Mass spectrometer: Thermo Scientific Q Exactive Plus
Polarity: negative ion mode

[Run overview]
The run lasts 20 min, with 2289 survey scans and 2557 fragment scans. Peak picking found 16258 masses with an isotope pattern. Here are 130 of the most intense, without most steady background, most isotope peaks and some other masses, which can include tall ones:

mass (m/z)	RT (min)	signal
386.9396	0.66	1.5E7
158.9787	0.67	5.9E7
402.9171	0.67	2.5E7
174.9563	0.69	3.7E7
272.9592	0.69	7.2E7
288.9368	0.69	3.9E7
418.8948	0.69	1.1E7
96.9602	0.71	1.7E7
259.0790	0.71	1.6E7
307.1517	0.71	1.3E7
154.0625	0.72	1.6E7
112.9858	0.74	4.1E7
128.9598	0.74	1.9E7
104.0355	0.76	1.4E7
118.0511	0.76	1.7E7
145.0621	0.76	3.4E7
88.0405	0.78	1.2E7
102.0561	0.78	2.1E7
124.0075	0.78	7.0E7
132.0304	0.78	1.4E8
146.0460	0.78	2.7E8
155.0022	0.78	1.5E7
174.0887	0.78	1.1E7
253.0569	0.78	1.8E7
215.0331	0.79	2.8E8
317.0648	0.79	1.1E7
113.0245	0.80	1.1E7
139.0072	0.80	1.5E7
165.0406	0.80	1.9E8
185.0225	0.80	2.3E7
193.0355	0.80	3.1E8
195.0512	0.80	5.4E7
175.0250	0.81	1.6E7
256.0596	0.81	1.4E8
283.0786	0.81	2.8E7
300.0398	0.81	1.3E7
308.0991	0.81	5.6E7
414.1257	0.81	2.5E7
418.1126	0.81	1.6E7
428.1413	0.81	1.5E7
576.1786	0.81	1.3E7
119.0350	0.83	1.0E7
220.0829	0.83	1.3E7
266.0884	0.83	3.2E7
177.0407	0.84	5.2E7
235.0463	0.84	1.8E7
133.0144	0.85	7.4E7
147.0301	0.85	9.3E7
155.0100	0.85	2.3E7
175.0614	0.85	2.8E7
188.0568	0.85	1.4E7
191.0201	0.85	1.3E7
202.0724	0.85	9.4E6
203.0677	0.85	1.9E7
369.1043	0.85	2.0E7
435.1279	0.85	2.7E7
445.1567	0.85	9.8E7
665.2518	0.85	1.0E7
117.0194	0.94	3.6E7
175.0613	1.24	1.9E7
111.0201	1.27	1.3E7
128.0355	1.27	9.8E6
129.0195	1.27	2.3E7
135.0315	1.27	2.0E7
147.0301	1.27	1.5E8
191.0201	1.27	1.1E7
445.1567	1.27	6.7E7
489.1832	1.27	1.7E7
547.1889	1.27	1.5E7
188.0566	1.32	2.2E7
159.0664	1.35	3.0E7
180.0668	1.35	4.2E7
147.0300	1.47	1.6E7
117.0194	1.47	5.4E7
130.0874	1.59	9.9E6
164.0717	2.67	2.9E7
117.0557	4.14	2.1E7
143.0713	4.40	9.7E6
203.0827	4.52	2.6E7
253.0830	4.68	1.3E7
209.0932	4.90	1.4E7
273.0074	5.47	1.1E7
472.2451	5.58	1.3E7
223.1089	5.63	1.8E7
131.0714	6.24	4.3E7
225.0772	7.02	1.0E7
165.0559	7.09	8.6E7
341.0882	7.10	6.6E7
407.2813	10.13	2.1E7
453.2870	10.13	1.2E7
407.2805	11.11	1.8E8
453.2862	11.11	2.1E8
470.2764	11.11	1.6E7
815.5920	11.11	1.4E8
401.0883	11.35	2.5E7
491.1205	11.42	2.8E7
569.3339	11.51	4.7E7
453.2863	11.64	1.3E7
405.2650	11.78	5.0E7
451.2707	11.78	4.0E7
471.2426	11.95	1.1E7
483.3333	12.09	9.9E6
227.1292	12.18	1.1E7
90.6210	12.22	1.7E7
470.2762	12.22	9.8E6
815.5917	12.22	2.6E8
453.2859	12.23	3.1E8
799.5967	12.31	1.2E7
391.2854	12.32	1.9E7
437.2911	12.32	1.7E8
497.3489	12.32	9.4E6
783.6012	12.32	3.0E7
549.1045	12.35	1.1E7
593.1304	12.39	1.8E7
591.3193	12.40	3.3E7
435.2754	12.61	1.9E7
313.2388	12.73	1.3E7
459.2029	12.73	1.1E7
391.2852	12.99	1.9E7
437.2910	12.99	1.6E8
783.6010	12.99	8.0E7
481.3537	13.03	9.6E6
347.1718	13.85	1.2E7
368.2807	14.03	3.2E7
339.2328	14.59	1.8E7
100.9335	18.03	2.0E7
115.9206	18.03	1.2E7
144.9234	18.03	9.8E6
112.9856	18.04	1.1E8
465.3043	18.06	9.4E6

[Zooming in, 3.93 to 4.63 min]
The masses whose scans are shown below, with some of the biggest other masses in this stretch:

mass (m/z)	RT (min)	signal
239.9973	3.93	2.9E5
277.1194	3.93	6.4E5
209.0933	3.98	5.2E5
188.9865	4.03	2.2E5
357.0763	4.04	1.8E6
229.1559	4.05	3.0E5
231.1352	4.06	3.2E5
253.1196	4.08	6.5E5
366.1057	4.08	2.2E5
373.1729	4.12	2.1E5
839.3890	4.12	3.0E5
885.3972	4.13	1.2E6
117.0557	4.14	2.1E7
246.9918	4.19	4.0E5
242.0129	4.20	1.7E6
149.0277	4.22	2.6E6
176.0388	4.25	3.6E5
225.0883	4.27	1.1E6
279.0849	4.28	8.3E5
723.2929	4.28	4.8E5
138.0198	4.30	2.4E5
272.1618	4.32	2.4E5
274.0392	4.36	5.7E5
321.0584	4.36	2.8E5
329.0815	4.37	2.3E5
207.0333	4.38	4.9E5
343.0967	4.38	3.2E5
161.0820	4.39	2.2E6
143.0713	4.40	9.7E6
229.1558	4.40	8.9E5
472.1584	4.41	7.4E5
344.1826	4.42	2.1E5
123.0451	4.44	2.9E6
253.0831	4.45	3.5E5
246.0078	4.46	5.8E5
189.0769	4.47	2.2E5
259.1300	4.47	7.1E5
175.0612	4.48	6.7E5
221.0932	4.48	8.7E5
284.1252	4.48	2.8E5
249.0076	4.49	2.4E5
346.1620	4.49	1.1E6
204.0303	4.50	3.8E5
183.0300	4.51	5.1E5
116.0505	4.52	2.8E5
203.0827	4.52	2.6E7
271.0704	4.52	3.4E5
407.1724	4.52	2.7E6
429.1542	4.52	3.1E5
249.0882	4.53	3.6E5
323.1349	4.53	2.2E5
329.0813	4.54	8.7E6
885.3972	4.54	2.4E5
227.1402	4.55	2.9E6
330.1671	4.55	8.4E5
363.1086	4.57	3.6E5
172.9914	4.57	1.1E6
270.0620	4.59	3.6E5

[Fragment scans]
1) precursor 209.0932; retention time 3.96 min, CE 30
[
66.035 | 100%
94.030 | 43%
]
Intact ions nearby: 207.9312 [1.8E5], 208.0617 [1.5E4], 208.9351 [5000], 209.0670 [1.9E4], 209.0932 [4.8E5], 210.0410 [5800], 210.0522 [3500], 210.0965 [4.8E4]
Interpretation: Assigned product ions: 94.030 C5H4NO-, 66.035 C4H4N-. The ion is C10H13N2O3-. (p = 0.99) Class: Carboxylic acids and derivatives.

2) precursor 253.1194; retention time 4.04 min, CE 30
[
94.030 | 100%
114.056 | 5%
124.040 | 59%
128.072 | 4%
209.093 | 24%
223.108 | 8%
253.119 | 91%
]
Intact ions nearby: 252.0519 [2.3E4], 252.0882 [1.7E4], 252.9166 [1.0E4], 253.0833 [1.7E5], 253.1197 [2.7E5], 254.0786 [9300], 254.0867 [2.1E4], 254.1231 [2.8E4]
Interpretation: Ion C12H17N2O4-, likely [M-H]- of C12H18N2O4; structure open. (p = 0.97).
Chance of each structure for C12H18N2O4 [M-H]-: 0.23 pyrraline, NC(CCCCn1c(C=O)ccc1CO)C(=O)O | 0.06 Pyridosine, Cc1cc(=O)c(O)cn1CCCCC(N)C(=O)O | 0.03 NC(CCCC[n+]1cc([O-])cc(CO)c1)C(=O)O | 0.03 CCCCC(Nn1c(C=O)ccc1CO)C(=O)O | 0.65 other

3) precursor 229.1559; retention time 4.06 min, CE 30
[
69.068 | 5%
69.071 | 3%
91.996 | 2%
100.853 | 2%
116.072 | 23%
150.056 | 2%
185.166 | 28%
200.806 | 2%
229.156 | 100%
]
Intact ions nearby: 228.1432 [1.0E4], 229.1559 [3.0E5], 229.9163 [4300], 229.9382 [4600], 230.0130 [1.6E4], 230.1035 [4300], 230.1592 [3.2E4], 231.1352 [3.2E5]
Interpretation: Assigned product ions: 185.166 C10H21N2O-, 116.072 C5H10NO2-, 69.071 C5H9-. Ion C11H21N2O3-, likely [M-H]- of C11H22N2O3; structure open. (p = 0.99).
Chance of each structure for C11H22N2O3 [M-H]-: 0.12 Leucylvaline, CC(C)CC(N)C(=O)NC(C(=O)O)C(C)C | 0.04 H-Ile-Val-OH, CCC(C)C(N)C(=O)NC(C(=O)O)C(C)C | 0.84 other

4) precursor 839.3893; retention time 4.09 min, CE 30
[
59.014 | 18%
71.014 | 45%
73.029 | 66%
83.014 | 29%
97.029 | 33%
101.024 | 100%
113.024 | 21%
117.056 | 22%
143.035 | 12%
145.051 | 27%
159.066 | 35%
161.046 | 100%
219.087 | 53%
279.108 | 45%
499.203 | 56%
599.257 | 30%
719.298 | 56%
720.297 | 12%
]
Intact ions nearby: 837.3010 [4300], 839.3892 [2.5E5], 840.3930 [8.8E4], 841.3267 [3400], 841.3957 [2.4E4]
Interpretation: Formula: undetermined. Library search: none.

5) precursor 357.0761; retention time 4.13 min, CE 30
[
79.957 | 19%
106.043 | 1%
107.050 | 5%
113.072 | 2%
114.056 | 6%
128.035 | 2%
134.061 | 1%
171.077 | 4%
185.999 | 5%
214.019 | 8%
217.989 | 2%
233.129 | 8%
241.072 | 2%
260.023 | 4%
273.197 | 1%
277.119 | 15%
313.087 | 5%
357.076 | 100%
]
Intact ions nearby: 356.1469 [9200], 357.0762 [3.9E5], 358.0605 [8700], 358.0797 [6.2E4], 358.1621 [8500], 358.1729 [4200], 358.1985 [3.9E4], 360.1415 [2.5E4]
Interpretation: Fragment formulas: 277.119 C14H17N2O4-, 233.129 C13H17N2O2-, 114.056 C5H8NO2-, 107.050 C7H7O-. Ion C14H17N2O7S-, likely [M-H]- of C14H18N2O7S; structure open. (p = 1.00).
Chance of each structure for C14H18N2O7S [M-H]-: 0.19 NC(Cc1ccc(OS(=O)(=O)O)cc1)C(=O)N1CCCC1C(=O)O (in silico) | 0.81 other

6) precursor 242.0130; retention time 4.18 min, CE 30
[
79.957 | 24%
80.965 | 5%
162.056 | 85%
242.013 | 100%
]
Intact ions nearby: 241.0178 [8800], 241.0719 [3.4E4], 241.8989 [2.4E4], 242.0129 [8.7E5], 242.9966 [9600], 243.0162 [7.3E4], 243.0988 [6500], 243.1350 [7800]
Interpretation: Fragments: 162.056 C9H8NO2-, 80.965 HO3S-. Ion C9H8NO5S-, likely [M-H]- of C9H9NO5S; structure open. (p = 0.98).
Chance of each structure for C9H9NO5S [M-H]-: 0.19 (6-methoxy-1H-indol-5-yl) hydrogen sulfate, COc1cc2[nH]ccc2cc1OS(=O)(=O)O | 0.07 Cn1ccc2cc(OS(=O)(=O)O)c(O)cc21 (in silico) | 0.74 other

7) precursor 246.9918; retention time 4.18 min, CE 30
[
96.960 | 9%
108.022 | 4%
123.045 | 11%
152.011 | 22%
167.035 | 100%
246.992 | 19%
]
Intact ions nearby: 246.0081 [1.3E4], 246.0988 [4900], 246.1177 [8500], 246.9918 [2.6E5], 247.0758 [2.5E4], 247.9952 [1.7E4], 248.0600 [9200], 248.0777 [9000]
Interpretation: The precursor loses O3S (sulfur trioxide) to 167.035. Level 2: vanillic acid sulfateacid lactone | C8H8O7S | [M-H]- | COc1cc(C(=O)O)ccc1OS(=O)(=O)O

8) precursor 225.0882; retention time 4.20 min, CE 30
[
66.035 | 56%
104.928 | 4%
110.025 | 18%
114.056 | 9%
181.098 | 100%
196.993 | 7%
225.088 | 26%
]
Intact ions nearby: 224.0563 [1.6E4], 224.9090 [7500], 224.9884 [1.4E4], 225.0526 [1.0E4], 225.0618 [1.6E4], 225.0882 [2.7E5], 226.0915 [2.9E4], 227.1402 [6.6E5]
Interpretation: Ion C10H13N2O4-, likely [M-H]- of C10H14N2O4; structure open. (p = 0.98). Class: Carboxylic acids and derivatives.
Chance of each structure for C10H14N2O4 [M-H]-: 0.21 NC(CCCn1cccc1C(=O)O)C(=O)O (in silico) | 0.04 O=C(O)C1=NCCC1C1CCC(C(=O)O)N1 | 0.75 other

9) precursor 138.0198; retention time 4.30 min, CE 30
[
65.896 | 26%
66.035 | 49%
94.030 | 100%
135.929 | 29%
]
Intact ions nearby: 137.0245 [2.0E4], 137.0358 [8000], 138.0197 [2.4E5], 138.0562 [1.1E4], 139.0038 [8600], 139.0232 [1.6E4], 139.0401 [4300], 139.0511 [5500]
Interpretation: Ion C6H4NO3-, likely [M-H]- of C6H5NO3; structure open. (p = 0.98).
Chance of each structure for C6H5NO3 [M-H]-: 0.36 3-hydroxypicolinic acid, O=C(O)c1ncccc1O | 0.03 6-hydroxynicotinate, O=C(O)c1ccc(=O)[nH]c1 | 0.03 5-Hydroxynicotinic acid, O=C(O)c1cncc(O)c1 | 0.58 other

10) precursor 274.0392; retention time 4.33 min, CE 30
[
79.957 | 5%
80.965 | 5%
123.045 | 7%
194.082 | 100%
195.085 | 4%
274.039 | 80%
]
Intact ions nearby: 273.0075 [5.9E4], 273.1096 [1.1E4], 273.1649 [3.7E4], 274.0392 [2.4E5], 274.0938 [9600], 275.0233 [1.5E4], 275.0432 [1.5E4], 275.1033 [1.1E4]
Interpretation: Fragment formulas: 194.082 C10H12NO3-, 123.045 C7H7O2-, 80.965 HO3S-. Ion C10H12NO6S-, likely [M-H]- of C10H13NO6S; structure open. (p = 0.99)

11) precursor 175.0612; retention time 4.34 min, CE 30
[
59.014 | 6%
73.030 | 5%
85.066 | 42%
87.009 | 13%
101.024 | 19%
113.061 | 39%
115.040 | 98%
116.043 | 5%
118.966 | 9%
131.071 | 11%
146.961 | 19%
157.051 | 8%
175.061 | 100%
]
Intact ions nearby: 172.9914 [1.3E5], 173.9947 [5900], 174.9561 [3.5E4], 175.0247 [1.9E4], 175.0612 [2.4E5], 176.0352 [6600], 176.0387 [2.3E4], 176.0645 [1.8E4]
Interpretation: Neutral losses: C2H4O2 (acetic acid) to 115.040. C7H12O5, seen as [M-H]-. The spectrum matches 2-Isopropylmalic acid, CC(C)C(O)(CC(=O)O)C(=O)O (MSI level 2).

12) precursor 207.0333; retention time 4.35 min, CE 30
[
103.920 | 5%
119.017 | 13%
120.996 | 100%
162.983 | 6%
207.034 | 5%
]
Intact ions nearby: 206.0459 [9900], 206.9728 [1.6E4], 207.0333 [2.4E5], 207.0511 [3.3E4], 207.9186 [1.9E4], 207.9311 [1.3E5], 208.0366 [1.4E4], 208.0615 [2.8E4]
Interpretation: Fragment formulas: 120.996 C3H5O3S-, 119.017 C4H7O2S-. Ion C7H11O5S-, likely [M-H]- of C7H12O5S; structure open. (p = 0.98).
Chance of each structure for C7H12O5S [M-H]-: 0.04 CC(CC(=O)O)SCC(O)C(=O)O (in silico) | 0.04 CC(CSCC(O)C(=O)O)C(=O)O (in silico) | 0.04 O=C(O)CCCSCC(O)C(=O)O (in silico) | 0.88 other

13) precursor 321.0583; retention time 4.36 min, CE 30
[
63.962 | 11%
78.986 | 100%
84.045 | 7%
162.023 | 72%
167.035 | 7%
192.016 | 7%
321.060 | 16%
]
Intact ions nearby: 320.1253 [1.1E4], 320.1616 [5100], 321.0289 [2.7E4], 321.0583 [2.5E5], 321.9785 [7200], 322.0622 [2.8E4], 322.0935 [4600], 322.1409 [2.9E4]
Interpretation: Tentative formulas, best first: C11H17N2O5S2- 0.44. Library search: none.

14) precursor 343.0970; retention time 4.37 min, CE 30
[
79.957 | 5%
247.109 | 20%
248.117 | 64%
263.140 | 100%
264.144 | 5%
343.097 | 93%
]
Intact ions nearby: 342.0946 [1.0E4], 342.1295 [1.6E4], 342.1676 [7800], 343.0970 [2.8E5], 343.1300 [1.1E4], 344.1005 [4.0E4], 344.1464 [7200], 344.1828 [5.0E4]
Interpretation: Fragments: 263.140 C14H19N2O3-, 247.109 C13H15N2O3-. Ion C14H19N2O6S-, likely [M-H]- of C14H20N2O6S; structure open. (p = 0.90).
Chance of each structure for C14H20N2O6S [M-H]-: 0.24 COc1cc(C=CC(O)=NCCCCN)ccc1OS(=O)(=O)O | 0.76 other

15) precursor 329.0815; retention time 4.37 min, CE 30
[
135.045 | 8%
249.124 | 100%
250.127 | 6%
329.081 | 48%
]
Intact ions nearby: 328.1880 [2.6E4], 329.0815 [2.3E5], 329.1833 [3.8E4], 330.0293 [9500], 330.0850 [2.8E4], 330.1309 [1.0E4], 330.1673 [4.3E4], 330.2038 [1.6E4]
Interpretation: Assigned product ions: 249.124 C13H17N2O3-, 135.045 C8H7O2-. Ion C13H17N2O6S-, likely [M-H]- of C13H18N2O6S; structure open. (p = 0.96).
Chance of each structure for C13H18N2O6S [M-H]-: 0.13 NCCCCN=C(O)C=Cc1ccc(O)c(OS(=O)(=O)O)c1 | 0.87 other

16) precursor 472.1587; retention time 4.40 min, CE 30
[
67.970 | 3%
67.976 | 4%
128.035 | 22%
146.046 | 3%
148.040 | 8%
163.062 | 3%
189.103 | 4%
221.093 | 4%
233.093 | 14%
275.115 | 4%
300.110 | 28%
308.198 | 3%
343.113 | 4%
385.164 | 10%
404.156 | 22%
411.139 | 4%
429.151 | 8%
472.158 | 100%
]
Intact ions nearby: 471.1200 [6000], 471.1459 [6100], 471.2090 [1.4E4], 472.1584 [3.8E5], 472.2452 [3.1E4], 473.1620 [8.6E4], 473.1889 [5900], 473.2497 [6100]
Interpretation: Peaks explained: 404.156 C18H22N5O6-, 128.035 C5H6NO3-. Ion C20H22N7O7-, likely [M-H]- of C20H23N7O7; structure open. (p = 0.98).
Chance of each structure for C20H23N7O7 [M-H]-: 0.14 N=c1nc(O)c2c([nH]1)N=CC(CNc1ccc(C(=O)NC(CCC(=O)O)C(=O)O)cc1)N2CO | 0.07 CN1C(=O)c2nc(N)nc(=O)n2CC1CNc1ccc(C(=O)NC(CCC(=O)O)C(=O)O)cc1 | 0.04 Nc1nc(O)c2c(n1)NC(CNc1ccc(C(=O)NC(CCC(=O)O)C(=O)O)cc1)CN2C=O | 0.75 other

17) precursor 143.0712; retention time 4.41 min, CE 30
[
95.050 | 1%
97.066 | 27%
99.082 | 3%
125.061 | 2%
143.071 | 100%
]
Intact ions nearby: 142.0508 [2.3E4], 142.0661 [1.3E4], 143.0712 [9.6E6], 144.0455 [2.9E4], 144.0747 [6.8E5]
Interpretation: Peaks explained: 99.082 C6H11O-, 97.066 C6H9O-. The ion is C7H11O3-. (p = 0.92)

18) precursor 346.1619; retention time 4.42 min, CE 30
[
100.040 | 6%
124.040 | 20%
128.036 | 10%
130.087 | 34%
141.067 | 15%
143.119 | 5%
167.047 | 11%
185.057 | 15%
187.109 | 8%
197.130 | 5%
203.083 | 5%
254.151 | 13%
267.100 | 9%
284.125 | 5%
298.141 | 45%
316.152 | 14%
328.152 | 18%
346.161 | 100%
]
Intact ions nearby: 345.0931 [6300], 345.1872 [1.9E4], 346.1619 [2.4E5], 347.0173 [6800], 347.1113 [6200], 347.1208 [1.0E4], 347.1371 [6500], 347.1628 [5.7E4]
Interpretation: Assigned ions: 298.141 C13H20N3O5-, 130.087 C6H12NO2-. Ion C14H24N3O7-, likely [M-H]- of C14H25N3O7; structure open. (p = 0.99).
Chance of each structure for C14H25N3O7 [M-H]-: 0.13 Glu-Ser-Leu, CC(C)CC(NC(=O)C(CO)NC(=O)C(N)CCC(=O)O)C(=O)O | 0.09 Glu-Ser-Ile, CCC(C)C(NC(=O)C(CO)NC(=O)C(N)CCC(=O)O)C(=O)O | 0.78 other

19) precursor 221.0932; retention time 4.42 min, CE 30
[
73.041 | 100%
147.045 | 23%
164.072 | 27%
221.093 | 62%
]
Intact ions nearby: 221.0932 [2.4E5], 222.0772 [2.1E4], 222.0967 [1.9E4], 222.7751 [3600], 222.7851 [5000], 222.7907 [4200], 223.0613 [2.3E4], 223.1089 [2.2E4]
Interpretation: Fragment formulas: 164.072 C9H10NO2-, 147.045 C9H7O2-, 73.041 C2H5N2O-. The ion is C11H13N2O3-. (p = 1.00)

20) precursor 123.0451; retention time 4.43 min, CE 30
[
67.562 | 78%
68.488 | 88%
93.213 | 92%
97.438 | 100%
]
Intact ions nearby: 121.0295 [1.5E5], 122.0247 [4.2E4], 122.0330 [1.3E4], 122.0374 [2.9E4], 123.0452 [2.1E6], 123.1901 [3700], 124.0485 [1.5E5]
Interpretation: The ion is C7H7O2-. A better scan would help confirm this. Much of the strong signal is not assigned to this ion.

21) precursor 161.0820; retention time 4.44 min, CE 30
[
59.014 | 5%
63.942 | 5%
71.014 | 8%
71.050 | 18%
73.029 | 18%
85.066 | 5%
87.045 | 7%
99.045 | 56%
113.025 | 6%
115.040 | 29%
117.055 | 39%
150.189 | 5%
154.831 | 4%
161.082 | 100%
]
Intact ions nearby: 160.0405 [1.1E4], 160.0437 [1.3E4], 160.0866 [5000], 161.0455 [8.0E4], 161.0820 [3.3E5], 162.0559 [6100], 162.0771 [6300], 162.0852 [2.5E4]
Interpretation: The ion is C7H13O4-. (p = 1.00)

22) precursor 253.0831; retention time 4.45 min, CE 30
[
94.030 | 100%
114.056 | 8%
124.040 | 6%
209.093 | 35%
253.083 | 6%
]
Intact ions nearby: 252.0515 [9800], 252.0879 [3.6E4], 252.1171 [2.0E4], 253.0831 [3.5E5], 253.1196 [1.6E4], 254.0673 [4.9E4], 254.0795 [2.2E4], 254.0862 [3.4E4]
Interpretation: Assigned ions: 209.093 C10H13N2O3-, 124.040 C6H6NO2-, 114.056 C5H8NO2-, 94.030 C5H4NO-. Ion C11H13N2O5-, likely [M-H]- of C11H14N2O5; structure open. (p = 0.95) Class: Carboxylic acids and derivatives.

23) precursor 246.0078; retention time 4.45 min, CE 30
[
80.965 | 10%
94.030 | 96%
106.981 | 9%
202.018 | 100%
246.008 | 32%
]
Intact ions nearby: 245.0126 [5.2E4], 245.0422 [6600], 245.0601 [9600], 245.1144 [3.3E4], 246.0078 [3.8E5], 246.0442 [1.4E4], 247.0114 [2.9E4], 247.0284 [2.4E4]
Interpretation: Assigned product ions: 202.018 C7H8NO4S-, 106.981 C2H3O3S-, 94.030 C5H4NO-, 80.965 HO3S-. Ion C8H8NO6S-, likely [M-H]- of C8H9NO6S; structure open. (p = 0.98)

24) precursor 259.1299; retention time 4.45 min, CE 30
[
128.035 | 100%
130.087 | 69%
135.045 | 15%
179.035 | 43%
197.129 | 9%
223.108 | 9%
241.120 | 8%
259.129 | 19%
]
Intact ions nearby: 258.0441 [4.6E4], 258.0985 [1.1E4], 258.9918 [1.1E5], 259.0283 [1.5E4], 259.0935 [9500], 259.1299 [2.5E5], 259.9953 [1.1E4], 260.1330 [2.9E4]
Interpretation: Assigned ions: 223.108 C11H15N2O3-, 135.045 C8H7O2-, 130.087 C6H12NO2-, 128.035 C5H6NO3-. The ion is C11H19N2O5-. (p = 1.00)

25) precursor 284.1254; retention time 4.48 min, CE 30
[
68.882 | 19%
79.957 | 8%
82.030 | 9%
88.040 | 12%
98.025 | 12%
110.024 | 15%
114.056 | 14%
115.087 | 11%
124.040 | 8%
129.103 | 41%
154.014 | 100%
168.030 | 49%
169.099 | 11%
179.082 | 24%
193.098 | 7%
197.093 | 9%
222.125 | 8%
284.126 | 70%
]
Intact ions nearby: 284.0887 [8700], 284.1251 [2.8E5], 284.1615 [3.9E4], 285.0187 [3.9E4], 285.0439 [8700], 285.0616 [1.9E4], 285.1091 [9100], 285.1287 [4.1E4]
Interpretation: Best ion formula, uncertain: C12H18N3O5-. A better scan would help confirm this. (p = 0.82)

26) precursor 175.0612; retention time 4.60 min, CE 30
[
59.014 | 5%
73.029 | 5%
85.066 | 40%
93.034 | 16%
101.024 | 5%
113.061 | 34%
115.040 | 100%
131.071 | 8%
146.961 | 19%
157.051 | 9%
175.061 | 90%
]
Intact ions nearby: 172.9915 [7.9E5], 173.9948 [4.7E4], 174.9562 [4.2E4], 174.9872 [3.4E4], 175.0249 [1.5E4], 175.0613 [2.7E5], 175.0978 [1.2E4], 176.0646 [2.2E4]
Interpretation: Assigned product ions: 157.051 C7H9O4-, 115.040 C5H7O3-, 113.061 C6H9O2-, 85.066 C5H9O-. 2-Isopropylmalic acid, C7H12O5, [M-H]-, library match (level 2). SMILES OC(=O)CC(O)(C(=O)O)C(C)C

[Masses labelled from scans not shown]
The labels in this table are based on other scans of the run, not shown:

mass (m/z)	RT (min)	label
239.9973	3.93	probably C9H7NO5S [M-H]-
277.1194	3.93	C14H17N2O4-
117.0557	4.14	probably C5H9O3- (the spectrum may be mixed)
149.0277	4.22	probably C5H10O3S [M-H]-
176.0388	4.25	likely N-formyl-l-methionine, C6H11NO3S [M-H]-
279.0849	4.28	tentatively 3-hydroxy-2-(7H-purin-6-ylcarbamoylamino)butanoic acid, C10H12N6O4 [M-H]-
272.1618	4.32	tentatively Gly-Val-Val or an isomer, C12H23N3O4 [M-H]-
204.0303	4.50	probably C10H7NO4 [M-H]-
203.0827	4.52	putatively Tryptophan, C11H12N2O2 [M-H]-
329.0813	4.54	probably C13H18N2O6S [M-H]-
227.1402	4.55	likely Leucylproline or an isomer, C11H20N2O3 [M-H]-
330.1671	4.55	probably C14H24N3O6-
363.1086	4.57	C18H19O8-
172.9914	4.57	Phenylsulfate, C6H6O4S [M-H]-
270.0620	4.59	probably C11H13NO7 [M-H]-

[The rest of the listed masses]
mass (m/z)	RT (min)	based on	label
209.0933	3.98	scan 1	C10H13N2O3-
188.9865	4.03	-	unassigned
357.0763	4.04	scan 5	probably C14H18N2O7S [M-H]-
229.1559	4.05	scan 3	probably C11H22N2O3 [M-H]-
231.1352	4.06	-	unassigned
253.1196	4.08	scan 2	probably C12H18N2O4 [M-H]-
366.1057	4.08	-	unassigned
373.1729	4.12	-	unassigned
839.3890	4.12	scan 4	unassigned
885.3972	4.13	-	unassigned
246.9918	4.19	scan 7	putatively vanillic acid sulfateacid lactone, C8H8O7S [M-H]-
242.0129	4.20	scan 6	probably C9H9NO5S [M-H]-
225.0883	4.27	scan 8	probably C10H14N2O4 [M-H]-
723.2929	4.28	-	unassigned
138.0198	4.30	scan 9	probably C6H5NO3 [M-H]-
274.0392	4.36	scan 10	probably C10H13NO6S [M-H]-
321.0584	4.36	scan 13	unassigned
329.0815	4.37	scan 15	probably C13H18N2O6S [M-H]-
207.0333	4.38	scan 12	probably C7H12O5S [M-H]-
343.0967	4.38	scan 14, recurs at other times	probably C14H20N2O6S [M-H]- (perhaps background, or a peak's tail)
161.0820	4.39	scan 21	C7H13O4-
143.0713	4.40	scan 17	C7H11O3-
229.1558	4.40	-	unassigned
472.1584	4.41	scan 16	probably C20H23N7O7 [M-H]-
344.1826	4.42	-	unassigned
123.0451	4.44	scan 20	probably C7H7O2- (the spectrum may be mixed)
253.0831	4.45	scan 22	probably C11H14N2O5 [M-H]-
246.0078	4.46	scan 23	probably C8H9NO6S [M-H]-
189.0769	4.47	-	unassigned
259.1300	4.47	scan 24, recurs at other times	C11H19N2O5- (perhaps background, or a peak's tail)
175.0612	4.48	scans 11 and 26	putatively 2-Isopropylmalic acid, C7H12O5 [M-H]-
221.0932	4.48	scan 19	C11H13N2O3-
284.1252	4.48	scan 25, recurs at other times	tentatively C12H18N3O5- (perhaps background, or a peak's tail)
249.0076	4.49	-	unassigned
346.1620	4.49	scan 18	probably C14H25N3O7 [M-H]-
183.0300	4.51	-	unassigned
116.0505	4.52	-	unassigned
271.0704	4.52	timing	probably [M-H+HCOONa]- of the molecule that gives 203.0827 (putatively Tryptophan)
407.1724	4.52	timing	probably [2M-H]- of the molecule that gives 203.0827 (putatively Tryptophan)
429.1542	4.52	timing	probably [2M+Na-2H]- of the molecule that gives 203.0827 (putatively Tryptophan)
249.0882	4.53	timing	probably [M+HCOO]- of the molecule that gives 203.0827 (putatively Tryptophan)
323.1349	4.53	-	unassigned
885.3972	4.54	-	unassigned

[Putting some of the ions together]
- At 4.52 min, 5 masses probably come from one molecule, putatively Tryptophan (C11H12N2O2): 203.0827 [M-H]-, 249.0882 [M+HCOO]-, 271.0704 [M-H+HCOONa]-, 407.1724 [2M-H]- and 429.1542 [2M+Na-2H]-.